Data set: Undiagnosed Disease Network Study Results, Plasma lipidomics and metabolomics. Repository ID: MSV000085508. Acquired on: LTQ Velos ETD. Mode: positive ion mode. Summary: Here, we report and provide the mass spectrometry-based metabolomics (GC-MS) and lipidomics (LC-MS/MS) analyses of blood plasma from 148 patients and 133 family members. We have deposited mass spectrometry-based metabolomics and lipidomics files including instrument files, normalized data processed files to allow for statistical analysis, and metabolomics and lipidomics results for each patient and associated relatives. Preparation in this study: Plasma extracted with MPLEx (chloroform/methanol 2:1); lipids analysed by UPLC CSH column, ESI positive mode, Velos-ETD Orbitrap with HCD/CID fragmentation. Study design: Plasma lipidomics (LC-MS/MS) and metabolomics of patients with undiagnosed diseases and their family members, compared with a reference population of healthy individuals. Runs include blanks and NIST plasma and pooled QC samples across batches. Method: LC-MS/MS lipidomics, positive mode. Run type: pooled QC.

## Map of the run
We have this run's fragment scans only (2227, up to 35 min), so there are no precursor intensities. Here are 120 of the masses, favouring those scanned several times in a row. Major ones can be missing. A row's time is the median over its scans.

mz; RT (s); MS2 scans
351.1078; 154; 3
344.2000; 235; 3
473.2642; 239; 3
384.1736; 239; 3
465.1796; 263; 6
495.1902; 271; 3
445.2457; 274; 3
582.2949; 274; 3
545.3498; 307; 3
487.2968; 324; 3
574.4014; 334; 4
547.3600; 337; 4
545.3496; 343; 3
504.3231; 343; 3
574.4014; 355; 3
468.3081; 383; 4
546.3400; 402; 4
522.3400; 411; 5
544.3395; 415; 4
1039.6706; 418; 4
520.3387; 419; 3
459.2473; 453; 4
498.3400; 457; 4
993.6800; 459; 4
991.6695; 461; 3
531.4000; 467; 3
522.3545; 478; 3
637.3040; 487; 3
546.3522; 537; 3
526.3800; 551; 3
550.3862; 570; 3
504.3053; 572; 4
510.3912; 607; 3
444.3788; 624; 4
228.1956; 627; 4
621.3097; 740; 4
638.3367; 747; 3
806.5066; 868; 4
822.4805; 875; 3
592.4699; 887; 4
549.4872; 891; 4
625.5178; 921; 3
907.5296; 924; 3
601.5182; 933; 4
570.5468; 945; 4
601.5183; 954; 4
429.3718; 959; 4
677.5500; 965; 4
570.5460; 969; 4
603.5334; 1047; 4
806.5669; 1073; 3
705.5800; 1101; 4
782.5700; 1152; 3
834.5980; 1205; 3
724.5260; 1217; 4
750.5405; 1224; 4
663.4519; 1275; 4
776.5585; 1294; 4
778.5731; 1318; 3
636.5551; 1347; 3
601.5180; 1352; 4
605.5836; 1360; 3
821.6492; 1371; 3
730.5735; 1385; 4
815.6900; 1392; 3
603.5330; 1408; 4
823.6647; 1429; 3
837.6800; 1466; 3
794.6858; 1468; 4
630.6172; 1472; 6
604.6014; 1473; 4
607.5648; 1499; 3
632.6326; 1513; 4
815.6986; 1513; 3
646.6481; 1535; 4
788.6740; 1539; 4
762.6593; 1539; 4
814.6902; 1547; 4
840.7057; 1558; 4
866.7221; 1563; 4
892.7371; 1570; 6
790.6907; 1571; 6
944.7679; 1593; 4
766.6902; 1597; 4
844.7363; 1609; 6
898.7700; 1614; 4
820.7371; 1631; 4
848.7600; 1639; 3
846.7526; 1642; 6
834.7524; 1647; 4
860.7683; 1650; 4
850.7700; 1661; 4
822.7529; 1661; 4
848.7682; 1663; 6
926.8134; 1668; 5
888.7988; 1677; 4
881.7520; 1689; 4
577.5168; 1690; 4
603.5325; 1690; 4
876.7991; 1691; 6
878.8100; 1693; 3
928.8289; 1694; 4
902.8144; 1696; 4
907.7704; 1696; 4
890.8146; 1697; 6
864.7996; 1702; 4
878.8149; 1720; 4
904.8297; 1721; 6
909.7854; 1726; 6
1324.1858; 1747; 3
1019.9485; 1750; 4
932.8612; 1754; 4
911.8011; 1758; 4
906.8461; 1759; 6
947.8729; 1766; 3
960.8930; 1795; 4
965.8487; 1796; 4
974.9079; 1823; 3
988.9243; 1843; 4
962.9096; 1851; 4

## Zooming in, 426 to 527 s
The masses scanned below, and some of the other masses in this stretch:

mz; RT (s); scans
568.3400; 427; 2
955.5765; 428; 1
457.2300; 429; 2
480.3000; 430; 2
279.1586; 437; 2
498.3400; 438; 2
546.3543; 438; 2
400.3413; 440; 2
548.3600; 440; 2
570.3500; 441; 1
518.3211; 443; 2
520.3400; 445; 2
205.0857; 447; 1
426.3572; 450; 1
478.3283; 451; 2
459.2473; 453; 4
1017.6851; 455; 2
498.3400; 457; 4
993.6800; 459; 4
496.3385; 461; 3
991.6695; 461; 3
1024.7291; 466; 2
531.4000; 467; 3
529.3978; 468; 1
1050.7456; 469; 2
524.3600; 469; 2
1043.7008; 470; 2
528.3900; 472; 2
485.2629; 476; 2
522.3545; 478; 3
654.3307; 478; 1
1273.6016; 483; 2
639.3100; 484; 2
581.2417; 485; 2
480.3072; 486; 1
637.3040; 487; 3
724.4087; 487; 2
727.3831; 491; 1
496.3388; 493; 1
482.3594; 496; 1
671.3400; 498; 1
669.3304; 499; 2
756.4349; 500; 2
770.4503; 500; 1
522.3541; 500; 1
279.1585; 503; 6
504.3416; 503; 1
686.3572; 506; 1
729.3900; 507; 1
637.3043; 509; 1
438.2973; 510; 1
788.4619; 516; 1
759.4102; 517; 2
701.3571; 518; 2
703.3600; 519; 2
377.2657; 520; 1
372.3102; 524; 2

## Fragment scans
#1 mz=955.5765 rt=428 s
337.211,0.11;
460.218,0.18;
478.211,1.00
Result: Tentative composition C46H89N2O14P2+. A better scan would help confirm this. Estimated probability 0.81.
Peak assignments: 337.211 = C18H29N2O4+

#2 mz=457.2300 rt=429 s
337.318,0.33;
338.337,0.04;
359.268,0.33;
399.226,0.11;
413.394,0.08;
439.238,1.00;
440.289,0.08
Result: Composition C21H39NaO7P+; not identified further. A better scan would help confirm this. Much of the strong signal is not assigned to this ion.

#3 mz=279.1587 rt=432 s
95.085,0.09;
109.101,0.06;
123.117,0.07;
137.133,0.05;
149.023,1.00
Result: Tentatively Dibutyl phthalate, CCCCOC(=O)c1ccccc1C(=O)OCCCC or a related isomer (C16H22O4, [M+H]+). Estimated probability 0.51.
Peak assignments: 95.085 = C7H11+ | 109.101 = C8H13+ | 123.117 = C9H15+ | 137.133 = C10H17+ | 149.023 = C8H5O3+

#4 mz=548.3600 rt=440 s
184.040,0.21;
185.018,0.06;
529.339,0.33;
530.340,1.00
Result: Tentative composition C28H53NO7P+. What was isolated is the M+2 isotope of that ion.

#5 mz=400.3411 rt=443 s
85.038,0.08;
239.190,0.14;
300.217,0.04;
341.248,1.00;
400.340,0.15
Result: Composition C23H46NO4+; not identified further. A better scan would help confirm this. Much of the strong signal is not assigned to this ion.

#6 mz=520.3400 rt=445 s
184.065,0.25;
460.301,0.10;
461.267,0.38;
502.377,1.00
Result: Composition C26H51NO7P+; not identified further. A better scan would help confirm this. Much of the strong signal is not assigned to this ion.

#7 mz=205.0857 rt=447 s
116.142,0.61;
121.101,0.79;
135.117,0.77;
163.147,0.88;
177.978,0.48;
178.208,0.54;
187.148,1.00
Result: Tentative composition C12H13O3+. A better scan would help confirm this.

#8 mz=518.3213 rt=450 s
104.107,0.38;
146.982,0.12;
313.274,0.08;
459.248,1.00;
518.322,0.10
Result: Likely the lipid LPC 16:0 (C24H50NO7P, [M+Na]+). Estimated probability 0.73.
Peak assignments: 104.107 = C5H14NO+ | 146.982 = C2H5NaO4P+ | 313.274 = C19H37O3+ | 459.248 = C21H41NaO7P+ | 518.322 = precursor

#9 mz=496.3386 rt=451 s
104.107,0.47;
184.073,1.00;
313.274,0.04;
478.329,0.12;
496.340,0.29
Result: lysophosphatidylcholine; LPC 16:0; C24H50NO7P; [M+H]+. The spectrum gives chain length, not branching or attachment site.
Peak assignments: 104.107 = C5H14NO+ | 184.073 = C5H15NO4P+ | 313.274 = C19H37O3+ | 478.329 = C24H49NO6P+ | 496.340 = precursor

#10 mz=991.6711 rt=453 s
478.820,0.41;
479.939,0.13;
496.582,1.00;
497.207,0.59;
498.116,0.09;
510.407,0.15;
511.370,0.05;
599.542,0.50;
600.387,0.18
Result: Appears at about the same time as scan 9, and together they fit one molecule, C24H50NO7P, as [M+H]+ there and [2M+H]+ here. That would make the ion C48H101N2O14P2+.

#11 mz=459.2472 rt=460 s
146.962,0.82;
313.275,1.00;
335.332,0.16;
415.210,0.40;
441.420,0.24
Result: Tentative composition C21H41NaO7P+. A better scan would help confirm this.

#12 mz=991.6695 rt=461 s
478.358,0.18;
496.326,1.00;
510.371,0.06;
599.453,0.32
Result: Appears at about the same time as scan 9, and together they fit one molecule, C24H50NO7P, as [M+H]+ there and [2M+H]+ here. So this ion is probably C48H101N2O14P2+.
Peak assignments: 599.453 = C34H63O8+

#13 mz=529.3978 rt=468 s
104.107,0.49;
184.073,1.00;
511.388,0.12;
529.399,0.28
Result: Ranked ion formulas (unconfirmed): C32H53N2O4+ 0.72. Top candidate: [M+H]+ of C32H52N2O4. Under C32H53N2O4+: peaks explained: 511.388 C32H51N2O3+, 104.107 C5H14NO+. Losses from the precursor: H2O to 511.388.

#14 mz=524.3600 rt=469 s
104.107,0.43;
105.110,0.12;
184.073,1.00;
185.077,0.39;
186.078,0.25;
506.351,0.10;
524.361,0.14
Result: Tentative composition C26H53NO7P+. What was isolated is the M+2 isotope of that ion. Estimated probability 0.77.

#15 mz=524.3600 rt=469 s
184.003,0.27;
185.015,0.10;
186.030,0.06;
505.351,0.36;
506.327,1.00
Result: Tentative composition C26H53NO7P+. What was isolated is the M+2 isotope of that ion.

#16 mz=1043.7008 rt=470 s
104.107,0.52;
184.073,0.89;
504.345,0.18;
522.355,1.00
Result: Composition C52H105N2O14P2+; not identified further. Estimated probability 0.99.
Peak assignments: 104.107 = C5H14NO+ | 184.073 = C5H15NO4P+ | 504.345 = C26H51NO6P+

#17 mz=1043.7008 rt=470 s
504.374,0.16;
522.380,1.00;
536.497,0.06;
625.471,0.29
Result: Composition C52H105N2O14P2+; not identified further. A better scan would help confirm this. Much of the strong signal is not assigned to this ion.

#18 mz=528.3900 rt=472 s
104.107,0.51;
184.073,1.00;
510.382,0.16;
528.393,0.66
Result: Ranked ion formulas (unconfirmed): C28H55N3O4P+ 0.08. Small ions: 104.107 C5H14NO+. Commonly read as 104.107 (choline), though other structures fit.

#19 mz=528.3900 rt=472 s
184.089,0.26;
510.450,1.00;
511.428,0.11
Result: Tentative composition C29H54NO7+. A better scan would help confirm this. Much of the strong signal is not assigned to this ion.

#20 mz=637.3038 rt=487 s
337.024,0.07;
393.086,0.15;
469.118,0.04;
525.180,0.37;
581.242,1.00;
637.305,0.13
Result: Tentative composition C33H51O8P2+. Another ion of the same compound would help confirm this. Estimated probability 0.68.
Peak assignments: 337.024 = C11H15O8P2+ | 393.086 = C15H23O8P2+ | 469.118 = C21H27O8P2+ | 525.180 = C25H35O8P2+ | 581.242 = C29H43O8P2+ | 637.305 = precursor

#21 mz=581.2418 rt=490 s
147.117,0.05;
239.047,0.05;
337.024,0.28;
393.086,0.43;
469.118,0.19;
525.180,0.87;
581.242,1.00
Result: Ranked ion formulas (unconfirmed): C29H43O8P2+ 0.24. Losses from the precursor: C4H8 to 525.180. Small ions: 147.117 C11H15+.

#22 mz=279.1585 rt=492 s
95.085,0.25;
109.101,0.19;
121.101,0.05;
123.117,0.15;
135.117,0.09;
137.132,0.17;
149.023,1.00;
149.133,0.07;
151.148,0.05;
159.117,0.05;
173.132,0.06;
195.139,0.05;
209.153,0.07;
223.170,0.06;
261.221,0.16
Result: Likely formula C16H22O4 ([M+H]+, ion C16H23O4+). Estimated probability 0.99.
Peak assignments: 95.085 = C7H11+ | 109.101 = C8H13+ | 121.101 = C9H13+ | 123.117 = C9H15+ | 135.117 = C10H15+ | 137.132 = C10H17+ | 149.023 = C8H5O3+ | 149.133 = C11H17+ | 151.148 = C11H19+ | 159.117 = C12H15+ | 173.132 = C13H17+ | 209.153 = C13H21O2+ | 223.170 = C14H23O2+

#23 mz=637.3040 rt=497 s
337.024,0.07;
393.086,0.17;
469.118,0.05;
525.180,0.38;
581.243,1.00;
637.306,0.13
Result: Ranked ion formulas (unconfirmed): C29H49O15+ 0.52; C28H46N4NaO11+ 0.31. Top candidate: [M+H]+ of C29H48O15. Under C29H49O15+: assigned ions: 581.243 C25H41O15+, 525.180 C21H33O15+, 469.118 C17H25O15+, 393.086 C11H21O15+. Losses from the precursor: C4H8 to 581.243.

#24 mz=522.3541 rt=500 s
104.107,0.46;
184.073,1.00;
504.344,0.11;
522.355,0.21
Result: lysophosphatidylcholine; LPC 18:1; C26H52NO7P; [M+H]+.
Peak assignments: 104.107 = C5H14NO+ | 184.073 = C5H15NO4P+ | 504.344 = C26H51NO6P+ | 522.355 = precursor

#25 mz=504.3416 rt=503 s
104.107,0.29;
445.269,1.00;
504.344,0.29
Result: Elutes with scan 24, and together they fit one molecule, C26H52NO7P, as [M+H]+ there and [M+H-H2O]+ here. From this scan alone: A weak lead: LPC O-16:0, C24H52NO6P, [M+Na]+. Estimated probability 0.63.
Peak assignments: 104.107 = C5H14NO+ | 445.269 = C21H43NaO6P+ | 504.344 = precursor

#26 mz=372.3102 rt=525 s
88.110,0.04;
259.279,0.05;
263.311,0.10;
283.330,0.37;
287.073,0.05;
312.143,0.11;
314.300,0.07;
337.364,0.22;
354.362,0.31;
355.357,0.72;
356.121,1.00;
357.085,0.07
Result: Tentative composition C21H42NO4+. Much of the strong signal is not assigned to this ion.

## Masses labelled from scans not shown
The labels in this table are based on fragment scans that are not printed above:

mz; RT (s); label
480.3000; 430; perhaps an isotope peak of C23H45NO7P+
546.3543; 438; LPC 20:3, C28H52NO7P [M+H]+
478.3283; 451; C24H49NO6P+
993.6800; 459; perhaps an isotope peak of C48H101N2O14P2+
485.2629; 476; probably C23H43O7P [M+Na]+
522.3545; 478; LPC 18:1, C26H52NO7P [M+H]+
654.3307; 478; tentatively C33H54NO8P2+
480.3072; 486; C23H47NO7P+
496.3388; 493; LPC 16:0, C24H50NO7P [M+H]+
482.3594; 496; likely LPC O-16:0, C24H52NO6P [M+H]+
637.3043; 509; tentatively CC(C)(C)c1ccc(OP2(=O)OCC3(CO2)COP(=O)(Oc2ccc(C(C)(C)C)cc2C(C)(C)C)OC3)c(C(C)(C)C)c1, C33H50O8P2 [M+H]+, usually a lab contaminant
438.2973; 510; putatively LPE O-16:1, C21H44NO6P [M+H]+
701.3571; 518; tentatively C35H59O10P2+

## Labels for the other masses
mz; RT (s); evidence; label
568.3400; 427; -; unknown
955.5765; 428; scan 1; tentatively C46H89N2O14P2+
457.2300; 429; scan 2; probably C21H39NaO7P+ (the spectrum may be mixed)
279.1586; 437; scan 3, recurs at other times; tentatively Dibutyl phthalate or an isomer, C16H22O4 [M+H]+, usually a lab contaminant (perhaps background, or a peak's tail)
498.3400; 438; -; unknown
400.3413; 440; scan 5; probably C23H46NO4+ (the spectrum may be mixed)
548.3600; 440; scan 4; perhaps an isotope peak of C28H53NO7P+
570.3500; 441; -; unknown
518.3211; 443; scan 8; likely LPC 16:0, C24H50NO7P [M+Na]+
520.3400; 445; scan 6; probably C26H51NO7P+ (the spectrum may be mixed)
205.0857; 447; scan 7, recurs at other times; tentatively C12H13O3+ (perhaps background, or a peak's tail)
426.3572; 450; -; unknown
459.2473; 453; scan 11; tentatively C21H41NaO7P+
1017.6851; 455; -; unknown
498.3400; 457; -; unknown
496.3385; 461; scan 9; LPC 16:0, C24H50NO7P [M+H]+
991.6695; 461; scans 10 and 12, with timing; probably [2M+H]+ of the molecule that gives 496.3385 (LPC 16:0)
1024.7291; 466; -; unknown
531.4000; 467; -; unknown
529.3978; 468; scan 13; unknown
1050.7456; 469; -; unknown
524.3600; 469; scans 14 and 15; perhaps an isotope peak of C26H53NO7P+
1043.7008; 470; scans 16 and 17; C52H105N2O14P2+
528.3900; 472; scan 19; tentatively C29H54NO7+ (the spectrum may be mixed)
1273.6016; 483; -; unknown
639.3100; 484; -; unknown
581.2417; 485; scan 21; unknown
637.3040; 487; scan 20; tentatively C33H51O8P2+
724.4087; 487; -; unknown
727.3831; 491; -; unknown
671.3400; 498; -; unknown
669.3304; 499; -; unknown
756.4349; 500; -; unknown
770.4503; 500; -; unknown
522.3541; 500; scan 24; LPC 18:1, C26H52NO7P [M+H]+
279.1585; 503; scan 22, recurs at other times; probably C16H22O4 [M+H]+ (perhaps background, or a peak's tail)
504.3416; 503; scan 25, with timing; tentatively LPC O-16:0, C24H52NO6P [M+Na]+, though it may just be [M+H-H2O]+ of the molecule that gives 522.3541 (LPC 18:1)
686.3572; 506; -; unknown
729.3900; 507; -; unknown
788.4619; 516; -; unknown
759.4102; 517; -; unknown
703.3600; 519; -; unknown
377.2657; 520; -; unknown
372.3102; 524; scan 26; tentatively C21H42NO4+ (the spectrum may be mixed)

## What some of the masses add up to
- At 461 s, 2 masses probably come from one molecule, LPC 16:0 (C24H50NO7P): 496.3385 [M+H]+ and 991.6695 [2M+H]+.